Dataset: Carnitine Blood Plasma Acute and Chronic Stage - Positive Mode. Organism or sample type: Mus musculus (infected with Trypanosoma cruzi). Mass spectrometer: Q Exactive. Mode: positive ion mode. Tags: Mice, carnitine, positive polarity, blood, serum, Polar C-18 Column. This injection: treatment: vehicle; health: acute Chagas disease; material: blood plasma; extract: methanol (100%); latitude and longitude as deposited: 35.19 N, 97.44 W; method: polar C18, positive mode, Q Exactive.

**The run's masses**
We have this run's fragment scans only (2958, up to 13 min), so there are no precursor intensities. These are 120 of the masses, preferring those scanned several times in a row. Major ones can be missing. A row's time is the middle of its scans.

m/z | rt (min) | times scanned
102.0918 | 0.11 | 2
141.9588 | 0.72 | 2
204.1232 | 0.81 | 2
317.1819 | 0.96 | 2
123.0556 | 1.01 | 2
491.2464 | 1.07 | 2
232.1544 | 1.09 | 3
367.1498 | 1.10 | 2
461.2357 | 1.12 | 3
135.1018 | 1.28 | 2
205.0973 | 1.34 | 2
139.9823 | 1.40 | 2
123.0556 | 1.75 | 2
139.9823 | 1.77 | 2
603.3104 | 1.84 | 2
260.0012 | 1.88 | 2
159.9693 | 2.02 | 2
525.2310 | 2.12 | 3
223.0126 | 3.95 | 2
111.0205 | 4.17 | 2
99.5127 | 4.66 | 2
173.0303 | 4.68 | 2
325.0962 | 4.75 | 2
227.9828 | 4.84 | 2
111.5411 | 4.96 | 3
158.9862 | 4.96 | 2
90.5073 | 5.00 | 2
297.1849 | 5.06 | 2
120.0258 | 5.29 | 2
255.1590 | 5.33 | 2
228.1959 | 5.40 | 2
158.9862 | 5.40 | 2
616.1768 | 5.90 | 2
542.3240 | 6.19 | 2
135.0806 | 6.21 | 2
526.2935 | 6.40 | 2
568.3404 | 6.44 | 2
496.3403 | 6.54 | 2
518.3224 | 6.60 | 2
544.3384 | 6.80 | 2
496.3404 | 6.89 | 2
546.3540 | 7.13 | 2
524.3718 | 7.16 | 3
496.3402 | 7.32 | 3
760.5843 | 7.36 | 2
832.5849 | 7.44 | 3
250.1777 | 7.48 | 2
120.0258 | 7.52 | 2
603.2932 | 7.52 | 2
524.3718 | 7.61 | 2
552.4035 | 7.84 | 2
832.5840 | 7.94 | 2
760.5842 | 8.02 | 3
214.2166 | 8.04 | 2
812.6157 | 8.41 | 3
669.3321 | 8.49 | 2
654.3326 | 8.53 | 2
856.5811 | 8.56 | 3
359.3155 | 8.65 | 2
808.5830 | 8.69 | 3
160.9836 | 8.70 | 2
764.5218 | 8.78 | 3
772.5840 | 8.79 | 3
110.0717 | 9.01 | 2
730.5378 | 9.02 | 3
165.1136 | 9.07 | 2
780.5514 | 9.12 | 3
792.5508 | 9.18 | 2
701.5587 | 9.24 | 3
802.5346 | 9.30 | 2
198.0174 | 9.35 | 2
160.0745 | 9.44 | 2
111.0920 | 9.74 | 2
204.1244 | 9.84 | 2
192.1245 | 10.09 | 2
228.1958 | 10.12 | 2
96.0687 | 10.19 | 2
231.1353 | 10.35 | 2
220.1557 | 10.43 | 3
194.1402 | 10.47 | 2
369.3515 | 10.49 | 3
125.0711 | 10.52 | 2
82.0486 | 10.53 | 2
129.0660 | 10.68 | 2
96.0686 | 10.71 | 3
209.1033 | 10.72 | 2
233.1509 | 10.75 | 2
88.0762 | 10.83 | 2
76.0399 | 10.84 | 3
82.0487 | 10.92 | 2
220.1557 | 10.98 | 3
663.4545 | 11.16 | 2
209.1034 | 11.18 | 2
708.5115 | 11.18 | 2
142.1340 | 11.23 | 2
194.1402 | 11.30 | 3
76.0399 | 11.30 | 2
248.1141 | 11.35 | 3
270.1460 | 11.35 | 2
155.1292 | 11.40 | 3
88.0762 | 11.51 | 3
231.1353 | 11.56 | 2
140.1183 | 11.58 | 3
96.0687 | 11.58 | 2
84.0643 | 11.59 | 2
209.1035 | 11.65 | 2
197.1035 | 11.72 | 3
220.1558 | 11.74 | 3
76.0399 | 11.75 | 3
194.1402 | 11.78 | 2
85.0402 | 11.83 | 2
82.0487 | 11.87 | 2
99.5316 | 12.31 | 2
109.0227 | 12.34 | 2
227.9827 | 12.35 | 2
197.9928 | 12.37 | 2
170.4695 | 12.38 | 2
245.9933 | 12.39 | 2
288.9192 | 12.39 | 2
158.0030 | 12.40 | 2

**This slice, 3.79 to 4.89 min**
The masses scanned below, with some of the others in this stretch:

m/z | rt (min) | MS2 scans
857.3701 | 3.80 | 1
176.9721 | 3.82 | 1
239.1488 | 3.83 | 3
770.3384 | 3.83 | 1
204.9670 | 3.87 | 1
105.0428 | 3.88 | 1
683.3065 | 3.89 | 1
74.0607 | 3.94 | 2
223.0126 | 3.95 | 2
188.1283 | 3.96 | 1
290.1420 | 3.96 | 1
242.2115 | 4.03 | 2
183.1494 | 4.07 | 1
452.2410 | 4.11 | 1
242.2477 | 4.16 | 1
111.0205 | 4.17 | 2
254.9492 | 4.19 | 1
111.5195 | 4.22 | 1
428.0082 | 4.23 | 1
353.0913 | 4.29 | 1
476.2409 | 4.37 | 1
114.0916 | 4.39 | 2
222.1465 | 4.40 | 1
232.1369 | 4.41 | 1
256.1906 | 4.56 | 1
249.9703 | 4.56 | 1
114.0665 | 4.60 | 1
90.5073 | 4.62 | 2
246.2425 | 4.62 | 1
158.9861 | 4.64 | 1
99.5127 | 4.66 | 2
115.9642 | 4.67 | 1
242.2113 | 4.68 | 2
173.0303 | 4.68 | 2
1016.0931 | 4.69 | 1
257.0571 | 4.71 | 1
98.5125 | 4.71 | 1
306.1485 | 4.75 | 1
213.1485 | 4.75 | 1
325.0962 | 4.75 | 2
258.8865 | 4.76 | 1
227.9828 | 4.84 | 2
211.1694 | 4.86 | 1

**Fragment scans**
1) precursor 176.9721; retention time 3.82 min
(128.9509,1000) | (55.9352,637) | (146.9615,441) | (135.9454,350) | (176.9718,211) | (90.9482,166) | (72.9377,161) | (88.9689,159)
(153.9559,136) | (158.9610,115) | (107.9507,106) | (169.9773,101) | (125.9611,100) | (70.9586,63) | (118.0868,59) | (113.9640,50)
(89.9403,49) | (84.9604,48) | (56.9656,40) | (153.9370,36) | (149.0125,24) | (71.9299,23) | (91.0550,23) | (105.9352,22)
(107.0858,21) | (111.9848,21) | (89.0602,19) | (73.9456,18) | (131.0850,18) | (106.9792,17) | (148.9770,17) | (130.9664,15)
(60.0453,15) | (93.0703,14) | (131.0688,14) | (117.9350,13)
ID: Likely inorganic or metal-containing ion.

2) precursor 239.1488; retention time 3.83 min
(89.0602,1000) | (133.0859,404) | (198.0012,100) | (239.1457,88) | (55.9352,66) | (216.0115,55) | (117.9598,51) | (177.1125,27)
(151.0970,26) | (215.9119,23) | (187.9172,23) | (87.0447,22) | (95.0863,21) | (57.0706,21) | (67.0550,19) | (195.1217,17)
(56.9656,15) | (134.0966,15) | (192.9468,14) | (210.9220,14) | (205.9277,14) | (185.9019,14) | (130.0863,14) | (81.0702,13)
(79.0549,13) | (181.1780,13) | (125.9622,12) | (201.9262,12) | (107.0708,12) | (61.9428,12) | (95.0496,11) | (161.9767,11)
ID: Likely pentaethylene glycol, OCCOCCOCCOCCOCCO (C10H22O6, [M+H]+). Class: Organooxygen compounds.
Peak assignments:
- 133.0859: C6H13O3+ loss of C4H10O3
- 89.0602: C4H9O2+ loss of C6H14O4
Chance of each structure for C10H22O6 [M+H]+:
- pentaethylene glycol, OCCOCCOCCOCCOCCO: 0.81
- not listed: 0.19

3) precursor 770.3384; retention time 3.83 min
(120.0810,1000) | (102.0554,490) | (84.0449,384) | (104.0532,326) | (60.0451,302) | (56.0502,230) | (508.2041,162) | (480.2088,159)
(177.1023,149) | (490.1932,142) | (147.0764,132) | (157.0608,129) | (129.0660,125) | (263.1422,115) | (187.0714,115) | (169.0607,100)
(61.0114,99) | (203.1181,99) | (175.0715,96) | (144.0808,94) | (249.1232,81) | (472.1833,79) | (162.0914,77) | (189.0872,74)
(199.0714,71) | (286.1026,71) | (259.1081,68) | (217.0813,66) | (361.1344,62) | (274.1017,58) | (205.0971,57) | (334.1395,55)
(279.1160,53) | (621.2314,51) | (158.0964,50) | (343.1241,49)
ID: Small ions: 169.0607 C7H9N2O3+, 157.0608 C6H9N2O3+, 147.0764 C5H11N2O3+, 144.0808 C10H10N+, 129.0660 C5H9N2O2+, 120.0810 C8H10N+, 102.0554 C4H8NO2+, 84.0449 C4H6NO+, 60.0451 C2H6NO+, 56.0502 C3H6N+.

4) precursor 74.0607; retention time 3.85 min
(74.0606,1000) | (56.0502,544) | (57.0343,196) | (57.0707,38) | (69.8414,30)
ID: Best ion formula, uncertain: C3H8NO+.
Peak assignments:
- 74.0606: precursor
- 57.0343: C3H5O+ loss of NH3
- 56.0502: C3H6N+ loss of H2O
Chance of each structure for C3H7NO [M+H]+:
- 2-aminoprop-2-en-1-ol, C=C(N)CO: 0.15
- N-Methylacetamide, CNC(C)=O: 0.11
- Propanamide, CCC(N)=O: 0.09
- 3-aminoprop-2-en-1-ol, NC=CCO: 0.08
- Aminoacetone, CC(=O)CN: 0.07
- not listed: 0.50

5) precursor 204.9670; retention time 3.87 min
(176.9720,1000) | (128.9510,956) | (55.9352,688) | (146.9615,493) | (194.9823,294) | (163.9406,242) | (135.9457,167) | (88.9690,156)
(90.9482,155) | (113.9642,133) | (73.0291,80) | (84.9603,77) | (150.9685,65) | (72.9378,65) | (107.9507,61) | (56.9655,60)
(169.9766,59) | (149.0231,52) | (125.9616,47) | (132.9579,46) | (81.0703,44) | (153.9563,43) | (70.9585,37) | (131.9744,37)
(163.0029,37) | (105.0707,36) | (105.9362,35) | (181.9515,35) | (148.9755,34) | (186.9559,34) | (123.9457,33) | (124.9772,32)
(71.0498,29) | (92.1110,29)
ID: Likely inorganic or metal-containing ion.

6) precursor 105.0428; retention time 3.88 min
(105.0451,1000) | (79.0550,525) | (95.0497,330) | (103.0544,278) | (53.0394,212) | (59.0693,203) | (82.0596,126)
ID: Best ion formula, uncertain: C4H6N2Na+. This ion alone may not settle the call.

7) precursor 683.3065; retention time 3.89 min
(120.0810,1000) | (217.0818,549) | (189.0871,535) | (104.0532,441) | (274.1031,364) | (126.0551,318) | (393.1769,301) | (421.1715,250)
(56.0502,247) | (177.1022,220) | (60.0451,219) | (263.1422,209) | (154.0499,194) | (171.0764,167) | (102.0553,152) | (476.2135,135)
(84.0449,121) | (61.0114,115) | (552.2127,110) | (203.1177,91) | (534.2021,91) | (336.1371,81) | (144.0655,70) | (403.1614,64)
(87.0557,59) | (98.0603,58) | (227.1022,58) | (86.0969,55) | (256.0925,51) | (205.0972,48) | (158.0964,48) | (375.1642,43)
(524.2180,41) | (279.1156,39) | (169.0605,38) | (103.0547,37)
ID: Small ions: 171.0764 C7H11N2O3+, 144.0655 C6H10NO3+, 120.0810 C8H10N+, 102.0553 C4H8NO2+, 87.0557 C3H7N2O+, 86.0969 C5H12N+, 84.0449 C4H6NO+, 60.0451 C2H6NO+, 56.0502 C3H6N+.

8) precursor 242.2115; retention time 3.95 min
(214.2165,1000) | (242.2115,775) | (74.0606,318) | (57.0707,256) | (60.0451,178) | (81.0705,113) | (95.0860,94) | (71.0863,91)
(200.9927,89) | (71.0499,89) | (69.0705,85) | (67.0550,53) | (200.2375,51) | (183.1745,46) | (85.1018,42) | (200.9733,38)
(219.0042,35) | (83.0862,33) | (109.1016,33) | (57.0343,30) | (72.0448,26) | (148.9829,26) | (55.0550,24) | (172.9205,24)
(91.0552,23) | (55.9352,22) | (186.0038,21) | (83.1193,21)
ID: Ion formula C14H28NO2+; adduct and structure open.
Peak assignments:
- 242.2115: precursor
- 214.2165: C13H28NO+ loss of CO
- 183.1745: C12H23O+ loss of C2H5NO
- 95.0860: C7H11+ loss of C7H17NO2
- 85.1018: C6H13+ loss of C8H15NO2
- 81.0705: C6H9+ loss of C8H19NO2
- 74.0606: C3H8NO+ loss of C11H20O
- 71.0863: C5H11+ loss of C9H17NO2
- 71.0499: C4H7O+ loss of C10H21NO
- 69.0705: C5H9+ loss of C9H19NO2
- 67.0550: C5H7+ loss of C9H21NO2
- 60.0451: C2H6NO+ loss of C12H22O
- 57.0707: C4H9+ loss of C10H19NO2

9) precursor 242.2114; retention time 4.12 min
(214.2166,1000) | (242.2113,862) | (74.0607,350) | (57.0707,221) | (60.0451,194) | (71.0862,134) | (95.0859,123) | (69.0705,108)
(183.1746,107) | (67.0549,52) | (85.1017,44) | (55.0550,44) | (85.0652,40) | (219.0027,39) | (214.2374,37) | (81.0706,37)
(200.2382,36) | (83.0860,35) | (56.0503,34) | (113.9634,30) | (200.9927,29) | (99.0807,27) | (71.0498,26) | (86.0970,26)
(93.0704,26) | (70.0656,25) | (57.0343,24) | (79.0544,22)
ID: Ion formula C14H28NO2+; adduct and structure open.
Peak assignments:
- 242.2113: precursor
- 214.2166: C13H28NO+ loss of CO
- 183.1746: C12H23O+ loss of C2H5NO
- 95.0859: C7H11+ loss of C7H17NO2
- 85.1017: C6H13+ loss of C8H15NO2
- 74.0607: C3H8NO+ loss of C11H20O
- 71.0862: C5H11+ loss of C9H17NO2
- 69.0705: C5H9+ loss of C9H19NO2
- 67.0549: C5H7+ loss of C9H21NO2
- 60.0451: C2H6NO+ loss of C12H22O
- 57.0707: C4H9+ loss of C10H19NO2
- 55.0550: C4H7+ loss of C10H21NO2

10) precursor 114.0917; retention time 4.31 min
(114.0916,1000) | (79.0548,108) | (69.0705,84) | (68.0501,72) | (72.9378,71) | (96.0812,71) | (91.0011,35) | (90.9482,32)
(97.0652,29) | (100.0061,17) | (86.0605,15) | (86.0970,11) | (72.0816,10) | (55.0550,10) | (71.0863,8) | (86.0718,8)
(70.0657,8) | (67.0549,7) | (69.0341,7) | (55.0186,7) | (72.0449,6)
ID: Ion formula C6H12NO+; adduct and structure open.
Peak assignments:
- 114.0916: precursor
- 97.0652: C6H9O+ loss of NH3
- 96.0812: C6H10N+ loss of H2O
- 86.0970: C5H12N+ loss of CO
- 86.0605: C4H8NO+ loss of C2H4
- 79.0548: C6H7+ loss of H2O + NH3
- 72.0816: C4H10N+ loss of C2H2O
- 72.0449: C3H6NO+ loss of C3H6
- 71.0863: C5H11+ loss of HNCO
- 70.0657: C4H8N+ loss of C2H4O
- 69.0705: C5H9+ loss of CH3NO
- 69.0341: C4H5O+ loss of C2H7N
- 68.0501: C4H6N+ loss of C2H6O
- 67.0549: C5H7+ loss of CH5NO
- 55.0550: C4H7+ loss of C2H5NO
- 55.0186: C3H3O+ loss of C3H9N

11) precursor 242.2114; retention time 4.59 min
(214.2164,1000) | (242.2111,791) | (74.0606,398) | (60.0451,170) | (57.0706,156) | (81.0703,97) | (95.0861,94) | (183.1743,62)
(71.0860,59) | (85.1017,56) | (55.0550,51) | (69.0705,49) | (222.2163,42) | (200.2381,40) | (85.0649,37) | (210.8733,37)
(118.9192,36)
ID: Ion formula C14H28NO2+; adduct and structure open.
Peak assignments:
- 242.2111: precursor
- 214.2164: C13H28NO+ loss of CO
- 183.1743: C12H23O+ loss of C2H5NO
- 95.0861: C7H11+ loss of C7H17NO2
- 85.1017: C6H13+ loss of C8H15NO2
- 81.0703: C6H9+ loss of C8H19NO2
- 74.0606: C3H8NO+ loss of C11H20O
- 71.0860: C5H11+ loss of C9H17NO2
- 69.0705: C5H9+ loss of C9H19NO2
- 60.0451: C2H6NO+ loss of C12H22O
- 57.0706: C4H9+ loss of C10H19NO2
- 55.0550: C4H7+ loss of C10H21NO2

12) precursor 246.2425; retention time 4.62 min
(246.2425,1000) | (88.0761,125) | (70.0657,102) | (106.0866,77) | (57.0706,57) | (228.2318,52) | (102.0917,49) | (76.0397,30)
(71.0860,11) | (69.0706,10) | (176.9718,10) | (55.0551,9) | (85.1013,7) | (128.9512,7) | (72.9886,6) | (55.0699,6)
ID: Ion formula C14H32NO2+; adduct and structure open.
Peak assignments:
- 246.2425: precursor
- 228.2318: C14H30NO+ loss of H2O
- 85.1013: C6H13+ loss of C8H19NO2
- 71.0860: C5H11+ loss of C9H21NO2
- 69.0706: C5H9+
- 57.0706: C4H9+ loss of C10H23NO2
- 55.0551: C4H7+

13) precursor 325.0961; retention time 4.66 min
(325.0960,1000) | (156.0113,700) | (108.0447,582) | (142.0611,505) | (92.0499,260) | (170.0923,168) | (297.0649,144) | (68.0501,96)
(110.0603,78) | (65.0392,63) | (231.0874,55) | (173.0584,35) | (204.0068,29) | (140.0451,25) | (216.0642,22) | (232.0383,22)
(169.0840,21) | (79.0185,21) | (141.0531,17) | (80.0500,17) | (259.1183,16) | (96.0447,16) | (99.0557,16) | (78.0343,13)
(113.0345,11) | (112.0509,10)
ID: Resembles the [M+H]+ spectrum of sulfacytine (CCn1ccc(NS(=O)(=O)c2ccc(N)cc2)nc1=O, m/z 295.0859); the precursor differs by +CH2O. So [M+H]+ of C13H16N4O4S. The link is tentative.
Peak assignments:
- 325.0960: precursor
- 170.0923: C7H12N3O2+ loss of C6H5NO2S
- 156.0113: C6H6NO2S+ loss of C7H11N3O2
- 142.0611: C5H8N3O2+ loss of C8H9NO2S
- 112.0509: C4H6N3O+
- 110.0603: C6H8NO+
- 108.0447: C6H6NO+
- 92.0499: C6H6N+
- 80.0500: C5H6N+
- 68.0501: C4H6N+
- 65.0392: C5H5+

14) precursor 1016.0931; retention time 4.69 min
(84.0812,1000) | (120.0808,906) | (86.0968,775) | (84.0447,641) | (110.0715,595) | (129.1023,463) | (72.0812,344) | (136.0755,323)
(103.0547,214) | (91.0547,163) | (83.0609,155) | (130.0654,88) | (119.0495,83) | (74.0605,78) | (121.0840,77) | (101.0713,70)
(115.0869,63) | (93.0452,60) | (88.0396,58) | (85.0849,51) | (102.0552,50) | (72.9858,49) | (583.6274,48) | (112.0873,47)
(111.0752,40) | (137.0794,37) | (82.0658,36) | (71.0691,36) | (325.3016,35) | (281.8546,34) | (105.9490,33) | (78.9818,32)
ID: Small ions: 130.0654 C9H8N+, 120.0808 C8H10N+, 115.0869 C5H11N2O+, 110.0715 C5H8N3+, 103.0547 C8H7+, 101.0713 C4H9N2O+, 93.0452 C5H5N2+, 91.0547 C7H7+, 88.0396 C3H6NO2+, 86.0968 C5H12N+, 84.0812 C5H10N+, 84.0447 C4H6NO+, 83.0609 C4H7N2+, 74.0605 C3H8NO+, 72.0812 C4H10N+.

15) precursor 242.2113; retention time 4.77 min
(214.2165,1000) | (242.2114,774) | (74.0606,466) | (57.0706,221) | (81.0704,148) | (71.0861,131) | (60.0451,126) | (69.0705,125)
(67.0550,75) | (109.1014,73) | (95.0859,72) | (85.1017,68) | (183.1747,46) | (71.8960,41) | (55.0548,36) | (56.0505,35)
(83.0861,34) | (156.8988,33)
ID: Ion formula C14H28NO2+; adduct and structure open.
Peak assignments:
- 242.2114: precursor
- 214.2165: C13H28NO+ loss of CO
- 183.1747: C12H23O+ loss of C2H5NO
- 109.1014: C8H13+ loss of C6H15NO2
- 95.0859: C7H11+ loss of C7H17NO2
- 85.1017: C6H13+ loss of C8H15NO2
- 81.0704: C6H9+ loss of C8H19NO2
- 74.0606: C3H8NO+ loss of C11H20O
- 71.0861: C5H11+ loss of C9H17NO2
- 69.0705: C5H9+ loss of C9H19NO2
- 67.0550: C5H7+ loss of C9H21NO2
- 60.0451: C2H6NO+ loss of C12H22O
- 57.0706: C4H9+ loss of C10H19NO2

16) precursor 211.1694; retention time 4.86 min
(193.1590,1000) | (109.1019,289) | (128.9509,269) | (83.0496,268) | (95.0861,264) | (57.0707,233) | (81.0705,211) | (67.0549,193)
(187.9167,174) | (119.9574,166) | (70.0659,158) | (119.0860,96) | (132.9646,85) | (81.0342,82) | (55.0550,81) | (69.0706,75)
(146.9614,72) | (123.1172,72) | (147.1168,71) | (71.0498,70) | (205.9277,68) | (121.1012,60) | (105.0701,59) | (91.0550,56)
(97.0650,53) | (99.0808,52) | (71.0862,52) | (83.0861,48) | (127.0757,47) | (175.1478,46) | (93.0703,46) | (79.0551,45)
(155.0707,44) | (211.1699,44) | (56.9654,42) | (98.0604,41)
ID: Formula only (level 4): ion C13H23O2+; adduct uncertain.
Peak assignments:
- 211.1699: precursor
- 193.1590: C13H21O+ loss of H2O
- 175.1478: C13H19+ loss of 2 H2O
- 147.1168: C11H15+
- 127.0757: C7H11O2+ loss of C6H12
- 123.1172: C9H15+ loss of C4H8O2
- 121.1012: C9H13+ loss of C4H10O2
- 109.1019: C8H13+ loss of C5H10O2
- 105.0701: C8H9+
- 99.0808: C6H11O+ loss of C7H12O
- 97.0650: C6H9O+ loss of C7H14O
- 95.0861: C7H11+ loss of C6H12O2
- 93.0703: C7H9+ loss of C6H14O2
- 91.0550: C7H7+
- 83.0861: C6H11+ loss of C7H12O2
- 83.0496: C5H7O+ loss of C8H16O
- 81.0705: C6H9+ loss of C7H14O2
- 81.0342: C5H5O+ loss of C8H18O
- 79.0551: C6H7+ loss of C7H16O2
- 71.0862: C5H11+ loss of C8H12O2
- 71.0498: C4H7O+ loss of C9H16O
- 69.0706: C5H9+ loss of C8H14O2
- 67.0549: C5H7+ loss of C8H16O2
- 57.0707: C4H9+ loss of C9H14O2
- 55.0550: C4H7+ loss of C9H16O2

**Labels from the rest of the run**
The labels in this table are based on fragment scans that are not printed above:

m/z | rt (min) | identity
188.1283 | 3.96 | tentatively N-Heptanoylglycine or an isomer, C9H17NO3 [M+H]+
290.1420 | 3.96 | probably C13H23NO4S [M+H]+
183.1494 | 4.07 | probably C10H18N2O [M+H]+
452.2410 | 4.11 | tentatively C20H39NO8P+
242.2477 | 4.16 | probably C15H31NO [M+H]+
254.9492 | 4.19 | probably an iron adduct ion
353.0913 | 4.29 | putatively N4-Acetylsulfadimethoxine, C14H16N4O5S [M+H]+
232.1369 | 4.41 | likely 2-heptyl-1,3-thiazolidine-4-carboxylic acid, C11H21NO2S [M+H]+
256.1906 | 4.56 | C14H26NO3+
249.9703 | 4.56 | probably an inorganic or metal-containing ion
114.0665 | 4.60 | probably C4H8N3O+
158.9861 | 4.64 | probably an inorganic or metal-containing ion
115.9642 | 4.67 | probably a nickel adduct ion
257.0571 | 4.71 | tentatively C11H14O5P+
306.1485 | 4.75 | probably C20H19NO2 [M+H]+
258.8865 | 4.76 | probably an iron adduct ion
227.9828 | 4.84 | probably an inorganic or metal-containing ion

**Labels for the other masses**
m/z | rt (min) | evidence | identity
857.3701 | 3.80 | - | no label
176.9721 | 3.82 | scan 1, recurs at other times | probably an inorganic or metal-containing ion (perhaps background, or a peak's tail)
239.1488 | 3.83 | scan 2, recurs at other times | likely pentaethylene glycol, C10H22O6 [M+H]+, usually a lab contaminant (perhaps background, or a peak's tail)
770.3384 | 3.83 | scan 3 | no label
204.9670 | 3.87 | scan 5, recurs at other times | probably an inorganic or metal-containing ion (perhaps background, or a peak's tail)
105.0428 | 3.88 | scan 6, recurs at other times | tentatively C4H6N2Na+ (perhaps background, or a peak's tail)
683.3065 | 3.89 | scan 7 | no label
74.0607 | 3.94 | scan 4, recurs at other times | tentatively C3H8NO+ (perhaps background, or a peak's tail)
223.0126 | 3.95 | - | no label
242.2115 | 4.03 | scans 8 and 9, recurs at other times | C14H28NO2+ (perhaps background, or a peak's tail)
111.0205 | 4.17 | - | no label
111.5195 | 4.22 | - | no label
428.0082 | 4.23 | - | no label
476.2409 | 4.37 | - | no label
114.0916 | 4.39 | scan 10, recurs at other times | C6H12NO+ (perhaps background, or a peak's tail)
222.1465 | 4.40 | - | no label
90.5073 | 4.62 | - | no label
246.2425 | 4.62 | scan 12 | C14H32NO2+
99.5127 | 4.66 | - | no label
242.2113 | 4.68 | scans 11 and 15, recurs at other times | C14H28NO2+ (perhaps background, or a peak's tail)
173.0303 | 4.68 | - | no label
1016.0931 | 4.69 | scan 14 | no label
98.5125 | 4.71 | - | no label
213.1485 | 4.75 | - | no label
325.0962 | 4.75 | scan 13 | probably C13H16N4O4S [M+H]+
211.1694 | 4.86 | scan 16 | C13H23O2+